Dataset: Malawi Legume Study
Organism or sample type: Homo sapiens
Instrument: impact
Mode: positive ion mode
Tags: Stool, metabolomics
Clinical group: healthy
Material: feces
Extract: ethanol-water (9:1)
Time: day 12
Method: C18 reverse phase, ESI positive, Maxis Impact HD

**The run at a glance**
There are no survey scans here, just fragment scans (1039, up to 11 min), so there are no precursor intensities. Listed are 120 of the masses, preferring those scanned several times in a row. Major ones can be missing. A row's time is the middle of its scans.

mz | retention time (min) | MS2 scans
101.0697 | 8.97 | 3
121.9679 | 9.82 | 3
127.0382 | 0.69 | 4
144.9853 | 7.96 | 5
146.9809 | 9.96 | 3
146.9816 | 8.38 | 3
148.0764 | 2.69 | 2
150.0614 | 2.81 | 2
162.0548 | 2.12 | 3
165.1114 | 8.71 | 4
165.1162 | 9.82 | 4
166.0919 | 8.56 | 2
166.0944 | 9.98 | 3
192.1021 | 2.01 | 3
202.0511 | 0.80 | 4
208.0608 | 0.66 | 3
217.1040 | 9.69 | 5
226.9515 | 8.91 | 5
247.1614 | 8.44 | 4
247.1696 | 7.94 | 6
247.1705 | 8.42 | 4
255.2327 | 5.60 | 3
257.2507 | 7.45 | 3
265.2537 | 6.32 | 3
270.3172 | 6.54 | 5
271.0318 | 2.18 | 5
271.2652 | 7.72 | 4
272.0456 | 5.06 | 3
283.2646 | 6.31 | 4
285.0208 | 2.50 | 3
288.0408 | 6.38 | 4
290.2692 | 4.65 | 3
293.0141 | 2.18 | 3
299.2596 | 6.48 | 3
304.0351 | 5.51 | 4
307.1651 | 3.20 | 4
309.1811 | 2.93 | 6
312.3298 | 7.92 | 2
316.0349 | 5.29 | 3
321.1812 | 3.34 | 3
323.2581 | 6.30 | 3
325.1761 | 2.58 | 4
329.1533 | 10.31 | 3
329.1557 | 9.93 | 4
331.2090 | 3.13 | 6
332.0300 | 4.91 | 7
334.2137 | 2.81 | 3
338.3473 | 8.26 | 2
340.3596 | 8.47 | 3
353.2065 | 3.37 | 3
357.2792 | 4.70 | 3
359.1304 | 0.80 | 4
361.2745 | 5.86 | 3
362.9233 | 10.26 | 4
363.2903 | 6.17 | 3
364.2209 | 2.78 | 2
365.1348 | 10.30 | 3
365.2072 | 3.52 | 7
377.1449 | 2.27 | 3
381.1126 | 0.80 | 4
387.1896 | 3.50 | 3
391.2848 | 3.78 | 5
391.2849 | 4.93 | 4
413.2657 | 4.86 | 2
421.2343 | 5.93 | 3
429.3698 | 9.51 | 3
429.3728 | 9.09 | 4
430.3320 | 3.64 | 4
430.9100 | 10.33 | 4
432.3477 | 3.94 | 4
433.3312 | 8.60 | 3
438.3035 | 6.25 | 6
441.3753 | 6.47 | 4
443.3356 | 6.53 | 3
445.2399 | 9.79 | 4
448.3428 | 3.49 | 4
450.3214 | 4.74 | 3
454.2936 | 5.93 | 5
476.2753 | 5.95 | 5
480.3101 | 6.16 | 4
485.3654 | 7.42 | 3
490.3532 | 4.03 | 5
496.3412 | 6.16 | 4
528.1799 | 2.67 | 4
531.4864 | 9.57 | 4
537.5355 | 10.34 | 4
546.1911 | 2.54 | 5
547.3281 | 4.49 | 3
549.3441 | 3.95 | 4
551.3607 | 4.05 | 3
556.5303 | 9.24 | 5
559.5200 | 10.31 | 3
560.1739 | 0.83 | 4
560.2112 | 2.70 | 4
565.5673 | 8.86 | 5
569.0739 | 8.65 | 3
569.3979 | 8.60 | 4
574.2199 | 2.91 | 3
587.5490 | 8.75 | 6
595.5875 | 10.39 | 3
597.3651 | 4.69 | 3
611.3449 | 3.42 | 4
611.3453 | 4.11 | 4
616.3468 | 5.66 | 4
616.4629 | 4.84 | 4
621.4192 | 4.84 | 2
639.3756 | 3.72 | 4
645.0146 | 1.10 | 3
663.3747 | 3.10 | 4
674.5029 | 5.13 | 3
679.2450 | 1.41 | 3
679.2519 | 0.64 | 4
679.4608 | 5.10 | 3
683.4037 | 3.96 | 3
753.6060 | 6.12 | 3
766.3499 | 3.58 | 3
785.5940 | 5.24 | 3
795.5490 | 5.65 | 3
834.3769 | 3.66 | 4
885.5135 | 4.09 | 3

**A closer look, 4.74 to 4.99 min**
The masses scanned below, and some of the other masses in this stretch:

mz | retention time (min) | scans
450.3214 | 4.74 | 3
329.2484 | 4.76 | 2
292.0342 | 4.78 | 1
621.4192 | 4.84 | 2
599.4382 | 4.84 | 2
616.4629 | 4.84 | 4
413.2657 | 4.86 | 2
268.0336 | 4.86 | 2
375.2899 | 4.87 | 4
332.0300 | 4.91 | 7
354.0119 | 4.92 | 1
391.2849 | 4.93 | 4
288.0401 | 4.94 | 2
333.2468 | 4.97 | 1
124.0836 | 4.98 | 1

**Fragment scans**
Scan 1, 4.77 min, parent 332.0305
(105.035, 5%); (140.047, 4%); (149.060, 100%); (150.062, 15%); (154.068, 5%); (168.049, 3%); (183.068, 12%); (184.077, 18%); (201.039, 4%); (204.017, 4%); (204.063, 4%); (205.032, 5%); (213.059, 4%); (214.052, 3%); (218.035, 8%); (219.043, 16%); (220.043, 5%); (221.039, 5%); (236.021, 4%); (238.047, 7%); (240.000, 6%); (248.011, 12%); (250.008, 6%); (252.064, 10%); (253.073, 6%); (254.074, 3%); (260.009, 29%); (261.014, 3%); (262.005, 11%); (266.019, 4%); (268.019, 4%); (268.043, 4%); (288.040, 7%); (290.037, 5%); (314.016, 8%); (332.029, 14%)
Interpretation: C14H10ClF3NO3+; most likely C14H9ClF3NO3 as [M+H]+. No structure assigned. (p = 0.93). Class: Benzoxazines.
Chance of each structure for C14H9ClF3NO3 [M+H]+:
  8-hydroxyefavirenz, O=C1Nc2c(O)cc(Cl)cc2C(C#CC2CC2)(C(F)(F)F)O1, p=0.11
  O=C1Nc2cc(O)c(Cl)cc2C(C#CC2CC2)(C(F)(F)F)O1, p=0.10
  not listed, p=0.79
Annotated peaks:
  105.035 = C4H6FO2+
  184.077 = C12H10NO+
  218.035 = C12H9ClNO+
  219.043 = C13H6F3+
  238.047 = C12H7F3NO+
  248.011 = C12H7ClNO3+
  252.064 = C13H9F3NO+
  262.005 = C13H6ClFNO2+
  288.040 = C13H10ClF3NO+
  332.029 = C14H10ClF3NO3+ (precursor)

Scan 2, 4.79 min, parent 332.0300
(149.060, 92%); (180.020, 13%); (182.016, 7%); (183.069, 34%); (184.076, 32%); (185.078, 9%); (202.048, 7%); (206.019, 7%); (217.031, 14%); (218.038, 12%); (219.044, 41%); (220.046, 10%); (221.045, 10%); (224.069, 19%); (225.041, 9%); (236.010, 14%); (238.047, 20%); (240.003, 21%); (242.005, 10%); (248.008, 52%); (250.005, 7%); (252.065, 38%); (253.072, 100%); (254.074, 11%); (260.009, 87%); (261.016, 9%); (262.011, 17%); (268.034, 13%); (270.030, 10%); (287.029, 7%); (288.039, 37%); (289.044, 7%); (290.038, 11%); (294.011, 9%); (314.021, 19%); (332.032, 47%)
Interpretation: Precursor loses H2O to 314.021, CO2 to 288.039.

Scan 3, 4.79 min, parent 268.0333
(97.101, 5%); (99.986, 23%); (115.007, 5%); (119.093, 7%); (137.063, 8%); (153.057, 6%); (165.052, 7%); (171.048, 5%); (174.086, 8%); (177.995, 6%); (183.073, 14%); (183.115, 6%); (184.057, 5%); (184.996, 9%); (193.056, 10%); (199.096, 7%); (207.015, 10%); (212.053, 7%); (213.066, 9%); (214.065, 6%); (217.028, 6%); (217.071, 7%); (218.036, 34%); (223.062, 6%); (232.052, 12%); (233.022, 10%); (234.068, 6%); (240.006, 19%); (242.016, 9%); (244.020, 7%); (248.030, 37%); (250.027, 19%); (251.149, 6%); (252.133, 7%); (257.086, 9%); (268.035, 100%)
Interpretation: Ion formula probably C13H9ClF2NO+. This scan alone may not settle the call.

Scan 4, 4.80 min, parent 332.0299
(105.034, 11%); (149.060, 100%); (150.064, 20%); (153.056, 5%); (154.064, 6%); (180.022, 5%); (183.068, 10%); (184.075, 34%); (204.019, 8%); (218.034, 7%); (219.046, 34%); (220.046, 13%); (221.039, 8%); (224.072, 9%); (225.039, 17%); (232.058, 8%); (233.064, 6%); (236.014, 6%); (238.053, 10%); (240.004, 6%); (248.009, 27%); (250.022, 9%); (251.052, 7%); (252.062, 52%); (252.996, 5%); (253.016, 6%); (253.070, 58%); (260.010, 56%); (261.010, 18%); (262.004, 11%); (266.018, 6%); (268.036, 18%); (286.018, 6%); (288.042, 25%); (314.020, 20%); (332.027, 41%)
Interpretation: Precursor loses H2O to 314.020, HPO3 to 252.062.

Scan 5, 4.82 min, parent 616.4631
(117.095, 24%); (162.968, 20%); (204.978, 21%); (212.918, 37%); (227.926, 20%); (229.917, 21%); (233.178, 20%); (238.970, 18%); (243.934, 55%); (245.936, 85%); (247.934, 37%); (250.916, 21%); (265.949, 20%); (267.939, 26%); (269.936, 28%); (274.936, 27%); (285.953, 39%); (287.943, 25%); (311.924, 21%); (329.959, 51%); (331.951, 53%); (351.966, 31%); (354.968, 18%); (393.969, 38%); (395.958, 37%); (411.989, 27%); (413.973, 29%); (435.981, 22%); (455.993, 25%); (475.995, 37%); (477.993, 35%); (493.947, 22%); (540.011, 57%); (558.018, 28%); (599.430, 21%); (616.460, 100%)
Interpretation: Ion formula probably C30H66NO11+. This scan alone may not settle the call. Some main peaks are unassigned, so the spectrum may be mixed.

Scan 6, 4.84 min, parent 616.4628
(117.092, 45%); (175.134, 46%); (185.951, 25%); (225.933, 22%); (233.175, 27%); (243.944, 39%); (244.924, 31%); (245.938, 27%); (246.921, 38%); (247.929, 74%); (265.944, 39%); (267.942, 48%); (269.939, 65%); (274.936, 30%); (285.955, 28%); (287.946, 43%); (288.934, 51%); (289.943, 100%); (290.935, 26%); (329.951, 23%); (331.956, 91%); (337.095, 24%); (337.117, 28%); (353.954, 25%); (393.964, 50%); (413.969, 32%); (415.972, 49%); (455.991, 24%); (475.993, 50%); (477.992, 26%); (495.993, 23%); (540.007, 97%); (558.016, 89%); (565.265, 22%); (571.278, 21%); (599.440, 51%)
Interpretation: Ion formula C30H66NO11+; adduct and structure open. This scan alone may not settle the call. Some main peaks are unassigned, so the spectrum may be mixed.

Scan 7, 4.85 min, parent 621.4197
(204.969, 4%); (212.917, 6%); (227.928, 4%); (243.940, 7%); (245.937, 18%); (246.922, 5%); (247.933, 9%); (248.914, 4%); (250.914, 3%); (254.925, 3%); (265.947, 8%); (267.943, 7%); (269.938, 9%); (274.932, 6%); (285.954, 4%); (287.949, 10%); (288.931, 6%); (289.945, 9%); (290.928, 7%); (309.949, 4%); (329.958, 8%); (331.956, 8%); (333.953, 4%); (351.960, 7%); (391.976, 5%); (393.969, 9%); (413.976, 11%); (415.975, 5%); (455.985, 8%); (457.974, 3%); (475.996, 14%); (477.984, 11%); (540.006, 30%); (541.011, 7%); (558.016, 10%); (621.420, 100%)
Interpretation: Ion formula C30H62NaO11+; adduct and structure open. This ion alone may not settle the call.

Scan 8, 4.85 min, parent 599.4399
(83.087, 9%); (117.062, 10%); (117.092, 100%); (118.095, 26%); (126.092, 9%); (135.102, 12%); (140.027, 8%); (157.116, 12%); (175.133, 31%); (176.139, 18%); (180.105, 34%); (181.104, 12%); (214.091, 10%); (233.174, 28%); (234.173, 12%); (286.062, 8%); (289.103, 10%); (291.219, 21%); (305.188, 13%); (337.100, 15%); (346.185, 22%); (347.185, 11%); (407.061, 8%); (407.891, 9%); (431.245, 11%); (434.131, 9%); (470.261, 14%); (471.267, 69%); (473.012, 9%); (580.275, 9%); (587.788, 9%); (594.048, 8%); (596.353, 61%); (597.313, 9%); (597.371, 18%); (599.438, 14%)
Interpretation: Ion formula C30H63O11+; adduct and structure open. This scan alone may not settle the call. Some main peaks are unassigned, so the spectrum may be mixed.

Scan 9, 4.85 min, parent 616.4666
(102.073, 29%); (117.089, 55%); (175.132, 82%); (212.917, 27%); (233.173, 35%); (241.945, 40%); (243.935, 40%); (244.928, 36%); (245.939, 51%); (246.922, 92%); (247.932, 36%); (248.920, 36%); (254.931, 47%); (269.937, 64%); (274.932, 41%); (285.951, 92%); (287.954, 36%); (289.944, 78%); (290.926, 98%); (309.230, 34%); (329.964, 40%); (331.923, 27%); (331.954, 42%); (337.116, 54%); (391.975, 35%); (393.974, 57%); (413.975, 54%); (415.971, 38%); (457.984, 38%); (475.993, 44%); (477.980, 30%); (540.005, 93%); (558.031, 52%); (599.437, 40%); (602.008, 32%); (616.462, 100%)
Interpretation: Ion formula C30H66NO11+; adduct and structure open. This scan alone may not settle the call. Some main peaks are unassigned, so the spectrum may be mixed.

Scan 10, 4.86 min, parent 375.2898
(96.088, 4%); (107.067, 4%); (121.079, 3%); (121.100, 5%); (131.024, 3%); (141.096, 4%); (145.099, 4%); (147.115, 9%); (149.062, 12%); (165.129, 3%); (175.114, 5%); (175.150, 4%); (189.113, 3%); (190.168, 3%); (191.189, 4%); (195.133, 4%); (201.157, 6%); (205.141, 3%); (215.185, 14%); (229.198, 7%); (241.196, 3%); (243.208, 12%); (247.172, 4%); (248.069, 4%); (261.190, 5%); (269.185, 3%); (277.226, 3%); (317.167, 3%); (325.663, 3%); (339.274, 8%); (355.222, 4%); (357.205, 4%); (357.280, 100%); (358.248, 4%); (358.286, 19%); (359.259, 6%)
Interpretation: C24H39O3+; most likely C24H38O3 as [M+H]+. No structure assigned. (p = 0.72). Class: Steroids and steroid derivatives.
Annotated peaks:
  121.100 = C9H13+
  357.280 = C24H37O2+
  359.259 = C23H35O3+

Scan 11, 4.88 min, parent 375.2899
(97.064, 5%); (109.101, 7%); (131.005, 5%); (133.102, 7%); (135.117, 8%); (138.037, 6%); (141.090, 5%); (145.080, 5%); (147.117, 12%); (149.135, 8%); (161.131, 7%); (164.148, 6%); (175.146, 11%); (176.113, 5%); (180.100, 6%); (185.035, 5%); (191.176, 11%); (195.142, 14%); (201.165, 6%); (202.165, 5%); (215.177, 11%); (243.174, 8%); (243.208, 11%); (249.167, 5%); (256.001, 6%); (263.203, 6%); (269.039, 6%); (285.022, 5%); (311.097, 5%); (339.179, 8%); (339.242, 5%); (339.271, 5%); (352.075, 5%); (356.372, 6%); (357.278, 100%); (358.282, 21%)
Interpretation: Ion formula C24H39O3+; adduct and structure open. (p = 1.00). Class: Steroids and steroid derivatives.
Annotated peaks:
  97.064 = C6H9O+
  109.101 = C8H13+
  133.102 = C10H13+
  135.117 = C10H15+
  141.090 = C8H13O2+
  147.117 = C11H15+
  201.165 = C15H21+
  243.174 = C17H23O+
  263.203 = C17H27O2+
  339.271 = C24H35O+
  357.278 = C24H37O2+

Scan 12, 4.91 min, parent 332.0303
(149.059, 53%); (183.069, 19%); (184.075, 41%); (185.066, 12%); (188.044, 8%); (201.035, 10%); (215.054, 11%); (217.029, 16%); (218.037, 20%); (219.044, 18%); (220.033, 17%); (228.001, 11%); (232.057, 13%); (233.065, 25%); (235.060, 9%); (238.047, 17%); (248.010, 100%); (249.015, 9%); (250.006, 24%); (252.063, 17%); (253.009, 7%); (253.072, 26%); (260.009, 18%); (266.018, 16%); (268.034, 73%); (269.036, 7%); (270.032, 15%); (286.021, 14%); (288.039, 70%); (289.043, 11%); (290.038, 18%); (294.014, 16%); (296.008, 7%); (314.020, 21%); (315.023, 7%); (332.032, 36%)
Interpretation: Formula candidates: C14H10ClF3NO3+ 0.10. Precursor loses H2O to 314.020, CO2 to 288.039.

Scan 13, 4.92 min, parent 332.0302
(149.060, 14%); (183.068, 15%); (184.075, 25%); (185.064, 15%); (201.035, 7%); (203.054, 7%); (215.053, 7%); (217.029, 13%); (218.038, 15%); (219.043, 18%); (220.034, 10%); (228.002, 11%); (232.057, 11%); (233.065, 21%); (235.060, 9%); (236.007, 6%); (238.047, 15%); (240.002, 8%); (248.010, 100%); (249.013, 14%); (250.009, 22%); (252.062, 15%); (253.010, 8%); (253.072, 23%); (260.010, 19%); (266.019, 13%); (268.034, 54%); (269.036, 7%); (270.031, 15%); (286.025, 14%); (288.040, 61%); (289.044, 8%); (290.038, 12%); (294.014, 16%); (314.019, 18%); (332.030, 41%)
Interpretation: C14H10ClF3NO3+; most likely C14H9ClF3NO3 as [M+H]+. No structure assigned. (p = 0.98).
Chance of each structure for C14H9ClF3NO3 [M+H]+:
  8-hydroxyefavirenz, O=C1Nc2c(O)cc(Cl)cc2C(C#CC2CC2)(C(F)(F)F)O1, p=0.21
  O=C1Nc2cc(O)c(Cl)cc2C(C#CC2CC2)(C(F)(F)F)O1, p=0.09
  not listed, p=0.70
Annotated peaks:
  184.075 = C12H10NO+
  215.053 = C10H9F2O3+
  217.029 = C12H6FO3+
  219.043 = C13H6F3+
  238.047 = C12H7F3NO+
  250.009 = C9H7ClF2NO3+
  252.062 = C13H9F3NO+
  253.010 = C12H4F3O3+
  260.010 = C11H6ClF3NO+
  286.025 = C13H8ClF3NO+
  288.040 = C13H10ClF3NO+
  314.019 = C14H8ClF3NO2+
  332.030 = C14H10ClF3NO3+ (precursor)

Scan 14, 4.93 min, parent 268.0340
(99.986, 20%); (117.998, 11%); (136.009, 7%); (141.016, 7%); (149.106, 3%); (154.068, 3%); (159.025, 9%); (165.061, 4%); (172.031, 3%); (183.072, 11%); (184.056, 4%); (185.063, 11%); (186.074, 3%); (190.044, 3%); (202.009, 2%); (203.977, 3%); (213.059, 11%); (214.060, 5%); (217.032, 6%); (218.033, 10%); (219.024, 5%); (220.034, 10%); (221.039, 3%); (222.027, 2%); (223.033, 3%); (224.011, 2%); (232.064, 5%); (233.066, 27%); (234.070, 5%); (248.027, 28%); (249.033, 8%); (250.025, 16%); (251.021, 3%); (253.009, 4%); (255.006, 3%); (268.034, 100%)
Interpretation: Ion formula probably C13H9ClF2NO+. (p = 0.90).
Annotated peaks:
  141.016 = C7H3F2O+
  223.033 = C12H9ClFO+
  248.027 = C13H8ClFNO+
  250.025 = C13H7ClF2N+
  268.034 = C13H9ClF2NO+ (precursor)

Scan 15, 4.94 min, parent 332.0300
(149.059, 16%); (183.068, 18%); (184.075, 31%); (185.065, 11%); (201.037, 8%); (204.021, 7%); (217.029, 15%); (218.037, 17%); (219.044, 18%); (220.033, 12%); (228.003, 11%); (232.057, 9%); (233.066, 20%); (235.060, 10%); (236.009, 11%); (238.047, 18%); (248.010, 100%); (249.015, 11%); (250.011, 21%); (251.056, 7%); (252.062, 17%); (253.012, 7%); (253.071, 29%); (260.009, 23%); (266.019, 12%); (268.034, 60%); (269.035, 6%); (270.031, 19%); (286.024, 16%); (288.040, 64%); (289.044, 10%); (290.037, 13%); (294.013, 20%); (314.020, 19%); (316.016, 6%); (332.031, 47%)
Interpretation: Formula candidates: C12H15ClN3O2S2+ 0.10. Precursor loses H2O to 314.020, CO2 to 288.040, CH2O2 to 286.024.

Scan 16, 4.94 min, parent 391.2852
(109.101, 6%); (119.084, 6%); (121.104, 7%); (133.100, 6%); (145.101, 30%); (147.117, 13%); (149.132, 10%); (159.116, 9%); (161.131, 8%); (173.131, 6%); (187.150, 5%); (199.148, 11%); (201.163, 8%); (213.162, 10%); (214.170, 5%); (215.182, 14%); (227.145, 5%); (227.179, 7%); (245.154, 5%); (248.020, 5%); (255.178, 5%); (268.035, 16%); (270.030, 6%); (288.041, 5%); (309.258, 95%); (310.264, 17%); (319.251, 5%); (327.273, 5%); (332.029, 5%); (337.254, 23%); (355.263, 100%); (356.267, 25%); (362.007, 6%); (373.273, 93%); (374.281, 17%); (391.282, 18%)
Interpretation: Level 3: C24H38O4 | [M+H]+ | 12-Ketolithocholic acid or isomer | CC(CCC(=O)O)C1CCC2C3CCC4CC(O)CCC4(C)C3CC(=O)C12C. Class: Lipids and lipid-like molecules > Steroids and steroid derivatives.
Annotated peaks:
  109.101 = C8H13+
  145.101 = C11H13+
  147.117 = C11H15+
  149.132 = C11H17+
  159.116 = C12H15+
  161.131 = C12H17+
  199.148 = C15H19+
  201.163 = C15H21+
  227.179 = C17H23+
  245.154 = C16H21O2+
  309.258 = C23H33+
  337.254 = C24H33O+
  355.263 = C24H35O2+
  373.273 = C24H37O3+
  391.282 = C24H39O4+ (precursor)

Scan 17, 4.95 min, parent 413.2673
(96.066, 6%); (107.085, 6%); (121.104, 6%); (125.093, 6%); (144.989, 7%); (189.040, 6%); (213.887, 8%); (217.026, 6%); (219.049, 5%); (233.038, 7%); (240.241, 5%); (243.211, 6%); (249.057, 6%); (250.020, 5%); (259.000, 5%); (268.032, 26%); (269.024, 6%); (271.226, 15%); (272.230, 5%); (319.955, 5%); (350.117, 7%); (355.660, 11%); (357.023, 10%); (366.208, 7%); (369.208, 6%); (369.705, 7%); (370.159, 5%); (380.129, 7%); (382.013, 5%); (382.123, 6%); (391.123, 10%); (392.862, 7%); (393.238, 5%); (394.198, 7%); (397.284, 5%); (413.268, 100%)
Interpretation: Comes out with scan 16, and the two masses fit one molecule, C24H38O4, as [M+H]+ there and [M+Na]+ here. So this ion is probably C24H38NaO4+.

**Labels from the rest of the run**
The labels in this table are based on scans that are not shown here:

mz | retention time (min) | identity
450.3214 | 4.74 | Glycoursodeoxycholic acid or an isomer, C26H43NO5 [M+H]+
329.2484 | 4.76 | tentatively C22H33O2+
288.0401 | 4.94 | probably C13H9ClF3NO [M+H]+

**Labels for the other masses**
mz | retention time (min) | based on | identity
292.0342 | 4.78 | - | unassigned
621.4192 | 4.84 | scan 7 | probably C30H62NaO11+
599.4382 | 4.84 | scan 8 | probably C30H63O11+ (the spectrum may be mixed)
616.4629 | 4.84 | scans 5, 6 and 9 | tentatively C30H66NO11+ (the spectrum may be mixed)
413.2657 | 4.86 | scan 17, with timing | probably [M+Na]+ of the molecule that gives 391.2849 (tentatively 12-Ketolithocholic acid or an isomer)
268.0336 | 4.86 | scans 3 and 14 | tentatively C13H9ClF2NO+
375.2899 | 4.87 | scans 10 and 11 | probably C24H38O3 [M+H]+
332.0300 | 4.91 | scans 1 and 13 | probably C14H9ClF3NO3 [M+H]+
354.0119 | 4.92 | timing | probably [M+Na]+ of the molecule that gives 332.0300 (C14H9ClF3NO3)
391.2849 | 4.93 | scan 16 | tentatively 12-Ketolithocholic acid or an isomer, C24H38O4 [M+H]+
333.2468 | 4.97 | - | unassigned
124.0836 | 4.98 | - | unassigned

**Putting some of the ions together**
- At 4.91 min, 2 masses probably come from one molecule, C14H9ClF3NO3: 332.0300 [M+H]+ and 354.0119 [M+Na]+.
- At 4.93 min, 2 masses probably come from one molecule, tentatively 12-Ketolithocholic acid or an isomer (C24H38O4): 391.2849 [M+H]+ and 413.2657 [M+Na]+.